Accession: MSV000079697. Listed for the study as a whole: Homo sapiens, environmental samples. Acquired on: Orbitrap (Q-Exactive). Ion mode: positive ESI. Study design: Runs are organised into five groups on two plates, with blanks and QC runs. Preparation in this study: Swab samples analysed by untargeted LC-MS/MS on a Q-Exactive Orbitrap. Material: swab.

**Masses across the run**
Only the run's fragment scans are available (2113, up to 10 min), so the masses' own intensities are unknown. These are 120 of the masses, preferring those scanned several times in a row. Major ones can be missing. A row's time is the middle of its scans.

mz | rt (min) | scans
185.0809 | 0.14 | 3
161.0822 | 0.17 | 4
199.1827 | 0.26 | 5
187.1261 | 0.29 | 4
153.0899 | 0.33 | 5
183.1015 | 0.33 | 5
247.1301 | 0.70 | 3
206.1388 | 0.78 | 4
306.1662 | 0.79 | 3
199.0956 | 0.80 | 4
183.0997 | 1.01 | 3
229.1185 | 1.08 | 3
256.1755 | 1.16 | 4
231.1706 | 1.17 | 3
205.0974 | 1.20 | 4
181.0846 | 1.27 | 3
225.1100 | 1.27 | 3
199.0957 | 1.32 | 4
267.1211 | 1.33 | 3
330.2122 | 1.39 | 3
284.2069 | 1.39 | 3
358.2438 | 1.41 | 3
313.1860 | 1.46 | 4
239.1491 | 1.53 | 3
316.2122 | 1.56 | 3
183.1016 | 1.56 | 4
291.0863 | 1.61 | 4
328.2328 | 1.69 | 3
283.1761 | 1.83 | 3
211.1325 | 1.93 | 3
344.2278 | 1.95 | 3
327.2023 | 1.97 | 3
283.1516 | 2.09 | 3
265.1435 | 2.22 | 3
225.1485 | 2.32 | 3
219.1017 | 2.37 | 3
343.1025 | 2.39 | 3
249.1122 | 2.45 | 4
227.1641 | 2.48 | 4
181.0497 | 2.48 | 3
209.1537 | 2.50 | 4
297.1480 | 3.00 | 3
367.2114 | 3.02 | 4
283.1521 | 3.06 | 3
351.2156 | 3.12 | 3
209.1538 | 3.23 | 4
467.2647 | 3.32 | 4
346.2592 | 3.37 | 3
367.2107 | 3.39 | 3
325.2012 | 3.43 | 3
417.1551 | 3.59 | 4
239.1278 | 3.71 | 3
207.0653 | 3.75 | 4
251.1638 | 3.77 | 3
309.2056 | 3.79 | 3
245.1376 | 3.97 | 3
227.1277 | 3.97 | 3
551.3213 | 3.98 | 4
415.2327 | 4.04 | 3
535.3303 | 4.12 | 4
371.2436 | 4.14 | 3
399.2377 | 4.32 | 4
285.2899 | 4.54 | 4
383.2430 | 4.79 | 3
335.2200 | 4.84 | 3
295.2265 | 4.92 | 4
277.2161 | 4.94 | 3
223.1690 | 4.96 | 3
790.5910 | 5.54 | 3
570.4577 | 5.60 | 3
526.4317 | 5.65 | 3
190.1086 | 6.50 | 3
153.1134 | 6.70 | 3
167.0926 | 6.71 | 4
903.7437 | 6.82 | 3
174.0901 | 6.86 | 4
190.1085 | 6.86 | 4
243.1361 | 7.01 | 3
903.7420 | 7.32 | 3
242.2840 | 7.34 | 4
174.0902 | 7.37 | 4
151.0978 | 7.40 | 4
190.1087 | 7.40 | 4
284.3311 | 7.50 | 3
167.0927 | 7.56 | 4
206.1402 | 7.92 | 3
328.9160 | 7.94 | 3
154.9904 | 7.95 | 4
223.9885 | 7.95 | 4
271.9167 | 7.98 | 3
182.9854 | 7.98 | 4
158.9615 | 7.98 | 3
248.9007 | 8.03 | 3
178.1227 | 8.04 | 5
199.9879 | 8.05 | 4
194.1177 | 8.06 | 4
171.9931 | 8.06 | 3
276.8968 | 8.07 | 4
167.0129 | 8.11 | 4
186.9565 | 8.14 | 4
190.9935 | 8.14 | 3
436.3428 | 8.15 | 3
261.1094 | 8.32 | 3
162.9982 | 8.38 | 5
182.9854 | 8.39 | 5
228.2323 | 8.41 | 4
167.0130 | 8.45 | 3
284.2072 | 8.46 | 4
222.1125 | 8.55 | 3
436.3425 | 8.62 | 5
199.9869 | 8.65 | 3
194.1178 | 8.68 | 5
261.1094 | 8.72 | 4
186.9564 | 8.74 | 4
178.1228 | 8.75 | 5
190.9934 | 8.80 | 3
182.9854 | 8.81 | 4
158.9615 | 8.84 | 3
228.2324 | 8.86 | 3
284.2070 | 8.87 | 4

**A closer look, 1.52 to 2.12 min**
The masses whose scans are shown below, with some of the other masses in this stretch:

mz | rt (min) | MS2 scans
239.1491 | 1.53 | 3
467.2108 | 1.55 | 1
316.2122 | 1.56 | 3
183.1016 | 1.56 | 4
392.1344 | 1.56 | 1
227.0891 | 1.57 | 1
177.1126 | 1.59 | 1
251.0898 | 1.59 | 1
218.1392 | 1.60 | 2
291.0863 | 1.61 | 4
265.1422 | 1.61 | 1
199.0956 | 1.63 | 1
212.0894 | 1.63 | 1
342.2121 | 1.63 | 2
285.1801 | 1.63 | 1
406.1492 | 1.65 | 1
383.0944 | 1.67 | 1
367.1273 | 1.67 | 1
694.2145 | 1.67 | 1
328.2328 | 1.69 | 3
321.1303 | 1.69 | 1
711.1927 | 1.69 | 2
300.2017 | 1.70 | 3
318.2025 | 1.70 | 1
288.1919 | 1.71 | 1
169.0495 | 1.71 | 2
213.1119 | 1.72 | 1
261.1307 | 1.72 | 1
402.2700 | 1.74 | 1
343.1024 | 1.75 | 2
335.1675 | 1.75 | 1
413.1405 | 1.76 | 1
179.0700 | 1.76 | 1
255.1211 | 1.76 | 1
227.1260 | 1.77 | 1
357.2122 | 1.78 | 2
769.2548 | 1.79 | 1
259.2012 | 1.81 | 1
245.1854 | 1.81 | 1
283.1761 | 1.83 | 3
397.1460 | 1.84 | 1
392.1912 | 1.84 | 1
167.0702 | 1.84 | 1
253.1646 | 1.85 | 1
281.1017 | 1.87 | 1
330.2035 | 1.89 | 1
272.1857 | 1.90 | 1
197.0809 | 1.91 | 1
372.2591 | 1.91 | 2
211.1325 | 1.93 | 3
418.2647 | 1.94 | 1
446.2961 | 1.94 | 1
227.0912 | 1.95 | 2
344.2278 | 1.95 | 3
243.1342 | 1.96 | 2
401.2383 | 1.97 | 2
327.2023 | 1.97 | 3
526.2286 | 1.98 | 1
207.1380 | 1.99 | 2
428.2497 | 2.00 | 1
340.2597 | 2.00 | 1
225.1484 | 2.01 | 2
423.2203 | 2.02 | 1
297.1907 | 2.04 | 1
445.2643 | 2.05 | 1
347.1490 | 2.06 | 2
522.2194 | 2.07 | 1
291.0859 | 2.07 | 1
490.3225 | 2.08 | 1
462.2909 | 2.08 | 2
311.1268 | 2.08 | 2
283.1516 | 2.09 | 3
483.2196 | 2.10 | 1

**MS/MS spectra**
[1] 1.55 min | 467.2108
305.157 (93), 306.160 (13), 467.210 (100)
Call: Likely formula C18H36O12 ([M+Na]+, ion C18H36NaO12+).
Structure candidates for C18H36O12 [M+Na]+, most likely first: 0.16 OCCOCCOCCOCCOCCOCCOC1OC(CO)C(O)C(O)C1O (in silico); 0.84 other
Fragment ions: 467.210: precursor; 305.157: C12H26NaO7+

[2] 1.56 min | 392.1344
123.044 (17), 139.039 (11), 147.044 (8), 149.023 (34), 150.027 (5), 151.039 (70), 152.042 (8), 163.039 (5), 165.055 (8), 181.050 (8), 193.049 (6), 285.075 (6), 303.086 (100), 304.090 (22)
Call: Likely formula C19H18O8 ([M+NH4]+, ion C19H22NO8+).
Fragment ions: 303.086: C16H15O6+ (loss of C3H7NO2); 285.075: C16H13O5+; 193.049: C10H9O4+; 181.050: C9H9O4+; 165.055: C9H9O3+; 163.039: C9H7O3+; 151.039: C8H7O3+; 149.023: C8H5O3+; 147.044: C9H7O2+; 139.039: C7H7O3+; 123.044: C7H7O2+

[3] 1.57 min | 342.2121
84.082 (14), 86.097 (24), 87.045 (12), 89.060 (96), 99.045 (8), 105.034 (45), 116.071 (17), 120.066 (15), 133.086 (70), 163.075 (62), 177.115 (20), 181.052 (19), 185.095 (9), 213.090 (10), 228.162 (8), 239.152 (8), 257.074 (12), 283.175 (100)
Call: Composition C14H32NO8+; not identified further. This scan alone may not settle the call.
Fragment ions: 283.175: C12H27O7+ (loss of C2H5NO); 177.115: C11H15NO+•; 163.075: C10H11O2+; 133.086: C6H13O3+; 105.034: C7H5O+; 99.045: C5H7O2+; 89.060: C4H9O2+

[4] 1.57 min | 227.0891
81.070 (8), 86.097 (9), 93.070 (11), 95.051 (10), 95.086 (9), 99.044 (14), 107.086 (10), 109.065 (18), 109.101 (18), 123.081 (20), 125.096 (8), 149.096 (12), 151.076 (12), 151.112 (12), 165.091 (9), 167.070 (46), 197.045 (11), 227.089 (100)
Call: Low-mass fragments fit 125.096 C8H13O+, 99.044 C5H7O2+, 95.086 C7H11+, 81.070 C6H9+.

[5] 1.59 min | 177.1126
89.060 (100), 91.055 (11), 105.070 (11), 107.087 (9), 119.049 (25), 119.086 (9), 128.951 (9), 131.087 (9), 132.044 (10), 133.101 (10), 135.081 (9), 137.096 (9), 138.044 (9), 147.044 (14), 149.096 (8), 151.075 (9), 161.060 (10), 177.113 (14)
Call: Ion formula probably C8H17O4+.
Fragment ions: 177.113: precursor; 105.070: C8H9+; 91.055: C7H7+; 89.060: C4H9O2+ (loss of C4H8O2)

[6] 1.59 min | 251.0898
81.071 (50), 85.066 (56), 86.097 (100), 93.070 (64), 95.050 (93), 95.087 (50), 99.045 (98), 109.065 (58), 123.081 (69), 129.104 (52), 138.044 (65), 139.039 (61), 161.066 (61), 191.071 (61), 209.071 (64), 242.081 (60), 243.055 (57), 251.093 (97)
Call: Low-mass fragments fit 123.081 C8H11O+, 109.065 C7H9O+, 99.045 C5H7O2+, 95.050 C6H7O+, 93.070 C7H9+, 86.097 C5H12N+.

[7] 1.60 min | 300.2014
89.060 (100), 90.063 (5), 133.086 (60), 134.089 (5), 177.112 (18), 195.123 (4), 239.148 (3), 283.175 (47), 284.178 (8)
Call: Hexaethylene glycol, OCCOCCOCCOCCOCCOCCO; C12H26O7, [M+NH4]+. No standard was run. Likely class: Organooxygen compounds.
Structure candidates for C12H26O7 [M+NH4]+, most likely first: 0.94 Hexaethylene glycol, OCCOCCOCCOCCOCCOCCO; 0.06 other
Fragment ions: 283.175: C12H27O7+ (loss of NH3); 133.086: C6H13O3+ (piece *CCOCCOCCO); 89.060: C4H9O2+ (piece *CCOCCO)

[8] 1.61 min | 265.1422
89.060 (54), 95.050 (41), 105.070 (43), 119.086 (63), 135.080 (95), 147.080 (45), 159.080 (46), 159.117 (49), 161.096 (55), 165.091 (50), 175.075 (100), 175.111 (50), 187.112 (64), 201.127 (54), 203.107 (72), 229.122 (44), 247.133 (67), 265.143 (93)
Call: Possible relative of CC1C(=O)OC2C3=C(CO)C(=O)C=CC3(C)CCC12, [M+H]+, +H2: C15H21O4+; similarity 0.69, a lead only. Ranked ion formulas (unconfirmed): C15H21O4+, score 0.84. If C15H21O4+: peaks explained: 247.133 C15H19O3+, 229.122 C15H17O2+, 203.107 C13H15O2+, 201.127 C14H17O+, 187.112 C13H15O+, 175.111 C12H15O+, 175.075 C11H11O2+, 165.091 C10H13O2+, 161.096 C11H13O+, 159.117 C12H15+, 159.080 C11H11O+, 147.080 C10H11O+, 135.080 C9H11O+, 119.086 C9H11+, 105.070 C8H9+, 95.050 C6H7O+. Losses from the precursor: H2O to 247.133, 2 H2O to 229.122, CH2O2 + H2O to 201.127.

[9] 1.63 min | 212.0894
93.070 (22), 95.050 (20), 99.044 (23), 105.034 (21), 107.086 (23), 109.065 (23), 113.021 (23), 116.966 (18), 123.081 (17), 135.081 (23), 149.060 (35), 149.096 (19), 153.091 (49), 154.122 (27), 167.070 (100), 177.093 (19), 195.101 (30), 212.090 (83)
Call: Ion formula probably C8H15NNaO4+. Some main peaks are unassigned, so the spectrum may be mixed.

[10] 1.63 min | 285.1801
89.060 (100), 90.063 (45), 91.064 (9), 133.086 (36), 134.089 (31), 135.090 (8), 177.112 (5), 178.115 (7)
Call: Low-mass fragments fit 133.086 C6H13O3+, 89.060 C4H9O2+.

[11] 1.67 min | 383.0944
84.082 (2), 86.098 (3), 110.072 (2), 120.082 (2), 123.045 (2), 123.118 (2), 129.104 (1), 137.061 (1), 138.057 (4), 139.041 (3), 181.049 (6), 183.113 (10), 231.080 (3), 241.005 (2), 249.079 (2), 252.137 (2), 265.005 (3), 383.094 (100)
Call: Low-mass fragments fit 84.082 C5H10N+.

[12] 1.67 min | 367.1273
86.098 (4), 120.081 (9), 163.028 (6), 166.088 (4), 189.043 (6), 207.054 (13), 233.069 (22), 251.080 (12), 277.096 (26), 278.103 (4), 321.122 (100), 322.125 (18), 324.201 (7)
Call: Losses from the precursor: CH2O2 to 321.122. Low-mass fragments fit 120.081 C8H10N+.

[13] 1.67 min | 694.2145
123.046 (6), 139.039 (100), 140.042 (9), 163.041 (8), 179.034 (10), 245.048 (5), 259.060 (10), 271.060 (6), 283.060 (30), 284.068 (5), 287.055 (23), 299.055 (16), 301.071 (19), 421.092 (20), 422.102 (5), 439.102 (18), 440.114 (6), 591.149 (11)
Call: Ranked ion formulas (unconfirmed): C35H36NO14+, score 0.38. Low-mass fragments fit 139.039 C7H7O3+.

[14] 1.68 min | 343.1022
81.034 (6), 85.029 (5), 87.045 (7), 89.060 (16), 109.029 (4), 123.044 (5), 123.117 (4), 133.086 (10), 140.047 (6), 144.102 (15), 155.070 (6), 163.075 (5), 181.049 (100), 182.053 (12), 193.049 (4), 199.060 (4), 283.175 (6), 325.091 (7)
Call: Tentatively COc1cc(C(=O)OCC2OC(O)C(O)C(O)C2O)cc(OC)c1O or a related isomer (C15H20O10, [M+H-H2O]+).
Structure candidates for C15H20O10 [M+H-H2O]+, most likely first: 0.38 COc1cc(C(=O)OCC2OC(O)C(O)C(O)C2O)cc(OC)c1O; 0.09 Benzoic acid + 1O, 2MeO, O-Hex, COc1cc(C(=O)OC2OC(CO)C(O)C(O)C2O)cc(OC)c1O; 0.53 other
Fragment ions: 325.091: C15H17O8+ (loss of H2O); 199.060: C9H11O5+; 193.049: C10H9O4+; 181.049: C9H9O4+; 163.075: C10H11O2+; 155.070: C8H11O3+; 133.086: C6H13O3+; 123.117: C9H15+; 123.044: C7H7O2+; 109.029: C6H5O2+; 89.060: C4H9O2+; 87.045: C4H7O2+; 85.029: C4H5O2+; 81.034: C5H5O+

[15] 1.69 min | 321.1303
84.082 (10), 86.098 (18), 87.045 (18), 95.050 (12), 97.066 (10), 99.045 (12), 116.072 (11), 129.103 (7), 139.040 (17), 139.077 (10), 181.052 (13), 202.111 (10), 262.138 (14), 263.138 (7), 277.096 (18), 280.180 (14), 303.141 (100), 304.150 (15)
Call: Comes out with scan 7, and together they fit one molecule, C12H26O7, as [M+NH4]+ there and [M+K]+ here. Without that clue: Low-mass fragments fit 139.040 C7H7O3+, 87.045 C4H7O2+.

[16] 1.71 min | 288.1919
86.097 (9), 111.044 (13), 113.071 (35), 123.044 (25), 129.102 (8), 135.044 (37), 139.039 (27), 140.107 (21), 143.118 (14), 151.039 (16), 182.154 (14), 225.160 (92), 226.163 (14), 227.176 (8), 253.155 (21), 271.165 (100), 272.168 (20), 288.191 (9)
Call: Likely formula C13H25N3O4 ([M+H]+, ion C13H26N3O4+).
Structure candidates for C13H25N3O4 [M+H]+, most likely first: 0.10 Citrulline-C7:0, CCCCCCC(=O)NC(CCCNC(N)=O)C(=O)O (in silico); 0.90 other
Fragment ions: 288.191: precursor; 271.165: C13H23N2O4+ (loss of NH3); 253.155: C13H21N2O3+ (loss of H2O + NH3); 227.176: C12H23N2O2+ (loss of CH3NO2); 225.160: C12H21N2O2+ (loss of CH5NO2); 182.154: C11H20NO+; 151.039: C8H7O3+; 143.118: C7H15N2O+; 140.107: C8H14NO+; 139.039: C7H7O3+; 135.044: C8H7O2+; 129.102: C6H13N2O+; 123.044: C7H7O2+; 113.071: C5H9N2O+; 111.044: C6H7O2+; 86.097: C5H12N+

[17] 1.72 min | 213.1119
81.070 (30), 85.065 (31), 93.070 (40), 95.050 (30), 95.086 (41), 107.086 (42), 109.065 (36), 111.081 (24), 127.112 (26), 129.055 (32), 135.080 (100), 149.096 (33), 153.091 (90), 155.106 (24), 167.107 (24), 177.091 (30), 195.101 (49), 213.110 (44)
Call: Composition C11H17O4+; not identified further. This scan alone may not settle the call.
Fragment ions: 213.110: precursor; 195.101: C11H15O3+ (loss of H2O); 177.091: C11H13O2+ (loss of 2 H2O); 167.107: C10H15O2+ (loss of CH2O2); 155.106: C9H15O2+ (loss of C2H2O2); 153.091: C9H13O2+ (loss of C2H4O2); 149.096: C10H13O+ (loss of CH2O2 + H2O); 135.080: C9H11O+ (loss of C2H6O3); 129.055: C6H9O3+ (loss of C5H8O); 127.112: C8H15O+ (loss of C3H2O3); 111.081: C7H11O+; 109.065: C7H9O+; 107.086: C8H11+; 95.086: C7H11+; 95.050: C6H7O+; 93.070: C7H9+; 85.065: C5H9O+; 81.070: C6H9+

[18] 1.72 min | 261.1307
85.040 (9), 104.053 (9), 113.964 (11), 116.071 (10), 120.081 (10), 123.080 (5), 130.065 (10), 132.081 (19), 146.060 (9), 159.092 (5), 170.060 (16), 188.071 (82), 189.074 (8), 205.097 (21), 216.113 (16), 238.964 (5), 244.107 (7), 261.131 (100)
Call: Low-mass fragments fit 132.081 C9H10N+, 123.080 C8H11O+, 120.081 C8H10N+, 116.071 C5H10NO2+.

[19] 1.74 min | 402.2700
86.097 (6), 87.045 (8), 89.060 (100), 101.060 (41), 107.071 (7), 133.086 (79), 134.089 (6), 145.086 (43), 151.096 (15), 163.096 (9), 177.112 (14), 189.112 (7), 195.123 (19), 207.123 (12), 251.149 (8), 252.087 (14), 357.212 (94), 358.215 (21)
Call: Likely formula C17H36O9 ([M+NH4]+, ion C17H40NO9+).
Fragment ions: 357.212: C15H33O9+ (loss of C2H7N); 207.123: C9H19O5+; 195.123: C8H19O5+; 189.112: C9H17O4+; 177.112: C8H17O4+; 163.096: C7H15O4+; 151.096: C6H15O4+; 145.086: C7H13O3+; 133.086: C6H13O3+; 107.071: C4H11O3+; 101.060: C5H9O2+; 89.060: C4H9O2+; 87.045: C4H7O2+

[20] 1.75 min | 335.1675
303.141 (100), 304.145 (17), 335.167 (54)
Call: Ion formula probably C13H28NaO8+. Another ion of the same compound would help confirm this.
Fragment ions: 335.167: precursor; 303.141: C12H24NaO7+ (loss of CH4O)

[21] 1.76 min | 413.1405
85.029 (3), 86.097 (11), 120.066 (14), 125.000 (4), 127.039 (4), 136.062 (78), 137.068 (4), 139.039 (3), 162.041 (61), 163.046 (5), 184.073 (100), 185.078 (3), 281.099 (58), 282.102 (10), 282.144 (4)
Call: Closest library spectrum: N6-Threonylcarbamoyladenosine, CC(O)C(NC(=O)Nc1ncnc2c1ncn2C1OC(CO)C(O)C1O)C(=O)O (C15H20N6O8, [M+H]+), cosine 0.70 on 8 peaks; too weak to name it. Losses from the precursor: C5H8O4 to 281.099. Low-mass fragments fit 120.066 C4H10NO3+, 86.097 C5H12N+.

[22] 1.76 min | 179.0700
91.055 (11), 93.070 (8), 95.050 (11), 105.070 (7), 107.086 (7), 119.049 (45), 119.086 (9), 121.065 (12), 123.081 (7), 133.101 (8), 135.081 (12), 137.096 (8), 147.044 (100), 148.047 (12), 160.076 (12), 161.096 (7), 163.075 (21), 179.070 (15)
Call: Tentatively Methyl 4-hydroxycinnamate, COC(=O)C=Cc1ccc(O)cc1 or a related isomer (C10H10O3, [M+H]+).
Structure candidates for C10H10O3 [M+H]+, most likely first: 0.38 Methyl 4-hydroxycinnamate, COC(=O)C=Cc1ccc(O)cc1; 0.07 Coniferyl aldehyde, COc1cc(C=CC=O)ccc1O; 0.55 other
Fragment ions: 179.070: precursor; 147.044: C9H7O2+ (loss of CH4O); 135.081: C9H11O+ (loss of CO2); 123.081: C8H11O+ (loss of C2O2); 121.065: C8H9O+ (loss of C2H2O2); 119.049: C8H7O+ (loss of C2H4O2); 107.086: C8H11+ (loss of C2O3); 105.070: C8H9+ (loss of C2H2O3); 95.050: C6H7O+ (loss of C4H4O2); 93.070: C7H9+ (loss of C3H2O3); 91.055: C7H7+ (loss of C3H4O3)

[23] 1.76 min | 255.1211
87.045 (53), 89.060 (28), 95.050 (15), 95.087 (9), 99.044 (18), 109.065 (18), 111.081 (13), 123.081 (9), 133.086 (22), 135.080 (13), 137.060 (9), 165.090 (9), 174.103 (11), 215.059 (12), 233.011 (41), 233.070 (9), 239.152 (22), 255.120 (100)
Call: Ion formula probably C11H20NaO5+. Another ion of the same compound would help confirm this.
Fragment ions: 255.120: precursor; 165.090: C8H14NaO2+ (loss of C3H6O3); 137.060: C8H9O2+; 135.080: C9H11O+; 133.086: C6H13O3+; 123.081: C8H11O+; 111.081: C7H11O+; 109.065: C7H9O+; 99.044: C5H7O2+; 95.050: C6H7O+; 89.060: C4H9O2+; 87.045: C4H7O2+

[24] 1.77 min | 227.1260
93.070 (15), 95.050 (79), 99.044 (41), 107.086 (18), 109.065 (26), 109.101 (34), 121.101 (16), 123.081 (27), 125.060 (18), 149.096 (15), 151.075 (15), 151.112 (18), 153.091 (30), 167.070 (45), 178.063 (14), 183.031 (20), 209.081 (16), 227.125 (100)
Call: Low-mass fragments fit 125.060 C7H9O2+, 123.081 C8H11O+.

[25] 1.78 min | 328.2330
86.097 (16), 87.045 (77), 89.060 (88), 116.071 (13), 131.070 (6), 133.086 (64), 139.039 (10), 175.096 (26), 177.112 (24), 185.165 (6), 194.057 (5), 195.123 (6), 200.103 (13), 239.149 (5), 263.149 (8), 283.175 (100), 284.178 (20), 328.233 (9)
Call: Likely formula C14H30O7 ([M+NH4]+, ion C14H34NO7+). Likely class: Organooxygen compounds.
Fragment ions: 328.233: precursor; 283.175: C12H27O7+ (loss of C2H7N); 239.149: C10H23O6+ (loss of C4H11NO); 195.123: C8H19O5+; 177.112: C8H17O4+; 175.096: C8H15O4+; 139.039: C7H7O3+; 133.086: C6H13O3+; 131.070: C6H11O3+; 89.060: C4H9O2+; 87.045: C4H7O2+

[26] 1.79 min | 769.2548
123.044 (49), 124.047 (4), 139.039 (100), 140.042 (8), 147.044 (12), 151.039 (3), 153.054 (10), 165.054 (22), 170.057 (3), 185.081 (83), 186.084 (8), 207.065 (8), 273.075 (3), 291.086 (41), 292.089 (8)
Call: Ion formula probably C35H45O19+.
Fragment ions: 291.086: C15H15O6+; 207.065: C11H11O4+; 185.081: C9H13O4+; 165.054: C9H9O3+; 153.054: C8H9O3+; 147.044: C9H7O2+; 139.039: C7H7O3+; 123.044: C7H7O2+

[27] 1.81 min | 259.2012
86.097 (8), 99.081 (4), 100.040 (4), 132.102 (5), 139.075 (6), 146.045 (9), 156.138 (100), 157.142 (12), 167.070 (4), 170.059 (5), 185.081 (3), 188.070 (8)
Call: Ion formula probably C13H27N2O3+.
Structure candidates for C13H26N2O3 [M+H]+, most likely first: 0.44 2-[3-(hexanoylamino)propyl-dimethylazaniumyl]acetate, CCCCCC(=O)NCCC[N+](C)(C)CC(=O)[O-]; 0.56 other
Fragment ions: 156.138: C9H18NO+; 139.075: C8H11O2+; 132.102: C6H14NO2+; 100.040: C4H6NO2+; 86.097: C5H12N+

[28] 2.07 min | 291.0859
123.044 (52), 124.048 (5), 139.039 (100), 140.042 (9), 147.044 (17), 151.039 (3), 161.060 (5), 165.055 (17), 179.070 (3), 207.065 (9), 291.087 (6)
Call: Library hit: epicatechin; C15H14O6; [M+H]+; Oc1cc(O)c2c(c1)OC(c1ccc(O)c(O)c1)C(O)C2. The isomer 3`,4,4`,5,7-Pentahydroxyflavan (Oc1cc(O)c2c(c1)OC(c1ccc(O)c(O)c1)CC2O) fits about as well. Compound class: Flavonoids.
Fragment ions: 291.087: precursor; 207.065: C11H11O4+ (loss of C4H4O2); 179.070: C10H11O3+; 165.055: C9H9O3+; 161.060: C10H9O2+; 151.039: C8H7O3+; 147.044: C9H7O2+; 139.039: C7H7O3+; 123.044: C7H7O2+

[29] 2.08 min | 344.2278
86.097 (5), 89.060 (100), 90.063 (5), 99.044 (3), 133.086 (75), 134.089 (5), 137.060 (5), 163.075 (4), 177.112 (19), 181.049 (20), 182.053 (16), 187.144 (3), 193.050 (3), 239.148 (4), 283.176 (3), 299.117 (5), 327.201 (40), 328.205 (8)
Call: heptaethylene glycol, OCCOCCOCCOCCOCCOCCOCCO; C14H30O8, [M+NH4]+. No standard was run.
Structure candidates for C14H30O8 [M+NH4]+, most likely first: 0.92 heptaethylene glycol, OCCOCCOCCOCCOCCOCCOCCO; 0.08 other
Fragment ions: 327.201: C14H31O8+ (loss of NH3); 177.112: C8H17O4+ (piece *CCOCCOCCOCCO); 137.060: C8H9O2+; 133.086: C6H13O3+ (piece *CCOCCOCCO); 89.060: C4H9O2+ (piece *CCOCCO)

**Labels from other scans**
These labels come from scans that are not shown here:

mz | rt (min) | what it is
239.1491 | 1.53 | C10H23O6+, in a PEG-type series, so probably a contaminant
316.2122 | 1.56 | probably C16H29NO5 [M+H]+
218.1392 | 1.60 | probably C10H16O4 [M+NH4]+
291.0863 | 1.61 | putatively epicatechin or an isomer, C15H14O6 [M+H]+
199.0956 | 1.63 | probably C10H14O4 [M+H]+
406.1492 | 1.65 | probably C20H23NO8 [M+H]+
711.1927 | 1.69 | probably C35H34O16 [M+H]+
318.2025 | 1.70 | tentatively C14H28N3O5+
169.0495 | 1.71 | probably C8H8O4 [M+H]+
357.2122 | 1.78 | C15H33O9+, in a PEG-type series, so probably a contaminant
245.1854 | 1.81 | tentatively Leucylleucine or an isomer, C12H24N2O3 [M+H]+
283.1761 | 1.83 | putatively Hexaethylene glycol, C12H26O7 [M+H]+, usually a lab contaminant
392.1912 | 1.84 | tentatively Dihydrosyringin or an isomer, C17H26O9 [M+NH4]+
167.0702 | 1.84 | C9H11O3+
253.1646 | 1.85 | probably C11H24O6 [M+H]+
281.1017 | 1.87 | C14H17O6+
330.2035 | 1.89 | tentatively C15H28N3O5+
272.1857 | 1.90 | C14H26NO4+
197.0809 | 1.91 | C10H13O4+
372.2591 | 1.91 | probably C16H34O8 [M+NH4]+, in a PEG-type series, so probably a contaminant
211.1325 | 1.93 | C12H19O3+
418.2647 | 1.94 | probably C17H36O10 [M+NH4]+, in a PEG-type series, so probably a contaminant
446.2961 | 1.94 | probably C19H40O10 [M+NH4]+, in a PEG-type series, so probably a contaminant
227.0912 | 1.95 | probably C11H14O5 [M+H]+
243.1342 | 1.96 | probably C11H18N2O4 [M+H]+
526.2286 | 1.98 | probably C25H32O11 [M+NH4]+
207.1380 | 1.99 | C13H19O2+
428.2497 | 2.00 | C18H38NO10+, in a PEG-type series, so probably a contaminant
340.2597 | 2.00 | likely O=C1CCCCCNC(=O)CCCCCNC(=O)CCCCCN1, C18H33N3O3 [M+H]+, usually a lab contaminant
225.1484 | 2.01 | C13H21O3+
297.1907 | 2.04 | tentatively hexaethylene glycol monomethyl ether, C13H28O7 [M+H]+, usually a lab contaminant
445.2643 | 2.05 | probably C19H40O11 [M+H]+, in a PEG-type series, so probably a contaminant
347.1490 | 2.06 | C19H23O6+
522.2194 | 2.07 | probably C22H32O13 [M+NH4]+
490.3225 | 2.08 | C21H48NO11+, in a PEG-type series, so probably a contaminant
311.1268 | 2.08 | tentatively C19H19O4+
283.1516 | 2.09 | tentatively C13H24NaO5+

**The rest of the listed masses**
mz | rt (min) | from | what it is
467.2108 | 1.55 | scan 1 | probably C18H36O12 [M+Na]+
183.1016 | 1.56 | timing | probably [M+H-H2O]+ of the molecule that gives 218.1392 (C10H16O4)
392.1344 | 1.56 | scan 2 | probably C19H18O8 [M+NH4]+
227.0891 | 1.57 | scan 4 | unlabelled
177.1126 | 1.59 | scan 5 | tentatively C8H17O4+
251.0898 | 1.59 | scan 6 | unlabelled
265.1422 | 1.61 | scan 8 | unlabelled
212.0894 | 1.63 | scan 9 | tentatively C8H15NNaO4+ (the spectrum may be mixed)
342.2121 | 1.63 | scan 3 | probably C14H32NO8+
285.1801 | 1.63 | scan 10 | unlabelled
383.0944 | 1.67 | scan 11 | unlabelled
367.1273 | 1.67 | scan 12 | unlabelled
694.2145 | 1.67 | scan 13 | unlabelled
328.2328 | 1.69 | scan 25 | probably C14H30O7 [M+NH4]+, in a PEG-type series, so probably a contaminant
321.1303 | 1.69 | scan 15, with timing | probably [M+K]+ of the molecule that gives 300.2017 (Hexaethylene glycol), usually a lab contaminant
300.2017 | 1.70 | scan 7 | Hexaethylene glycol, C12H26O7 [M+NH4]+, usually a lab contaminant
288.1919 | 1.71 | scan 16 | probably C13H25N3O4 [M+H]+
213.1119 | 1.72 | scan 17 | probably C11H17O4+
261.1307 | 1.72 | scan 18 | unlabelled
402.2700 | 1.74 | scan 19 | probably C17H36O9 [M+NH4]+, in a PEG-type series, so probably a contaminant
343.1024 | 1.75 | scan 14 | tentatively COc1cc(C(=O)OCC2OC(O)C(O)C(O)C2O)cc(OC)c1O or an isomer, C15H20O10 [M+H-H2O]+
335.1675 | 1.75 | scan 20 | tentatively C13H28NaO8+
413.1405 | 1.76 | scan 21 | unlabelled
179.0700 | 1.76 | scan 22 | tentatively Methyl 4-hydroxycinnamate or an isomer, C10H10O3 [M+H]+
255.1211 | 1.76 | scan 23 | tentatively C11H20NaO5+
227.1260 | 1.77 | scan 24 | unlabelled
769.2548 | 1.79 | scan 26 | tentatively C35H45O19+
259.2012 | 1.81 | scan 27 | tentatively C13H27N2O3+
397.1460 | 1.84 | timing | probably [M+Na]+ of the molecule that gives 392.1912 (tentatively Dihydrosyringin or an isomer)
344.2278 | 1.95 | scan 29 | heptaethylene glycol, C14H30O8 [M+NH4]+, usually a lab contaminant
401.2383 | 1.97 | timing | probably [M+H]+ of the molecule that gives 418.2647 (C17H36O10), in a PEG-type series, so probably a contaminant
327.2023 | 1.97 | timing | probably [M+H]+ of the molecule that gives 344.2278 (heptaethylene glycol), usually a lab contaminant
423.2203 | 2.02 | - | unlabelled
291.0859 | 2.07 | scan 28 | putatively epicatechin or an isomer, C15H14O6 [M+H]+
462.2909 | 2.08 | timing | probably [M+NH4]+ of the molecule that gives 445.2643 (C19H40O11), in a PEG-type series, so probably a contaminant
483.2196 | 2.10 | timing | probably [M+K]+ of the molecule that gives 445.2643 (C19H40O11), in a PEG-type series, so probably a contaminant

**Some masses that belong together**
- At 1.60 min, 2 masses probably come from one molecule, C10H16O4: 218.1392 [M+NH4]+ and 183.1016 [M+H-H2O]+.
- At 1.70 min, 2 masses probably come from one molecule, Hexaethylene glycol (C12H26O7), usually a lab contaminant: 300.2017 [M+NH4]+ and 321.1303 [M+K]+.
- At 1.84 min, 2 masses probably come from one molecule, tentatively Dihydrosyringin or an isomer (C17H26O9): 392.1912 [M+NH4]+ and 397.1460 [M+Na]+.
- At 1.94 min, 2 masses probably come from one molecule, C17H36O10, in a PEG-type series, so probably a contaminant: 418.2647 [M+NH4]+ and 401.2383 [M+H]+.
- At 1.95 min, 2 masses probably come from one molecule, heptaethylene glycol (C14H30O8), usually a lab contaminant: 344.2278 [M+NH4]+ and 327.2023 [M+H]+.
- At 2.05 min, 3 masses probably come from one molecule, C19H40O11, in a PEG-type series, so probably a contaminant: 445.2643 [M+H]+, 462.2909 [M+NH4]+ and 483.2196 [M+K]+.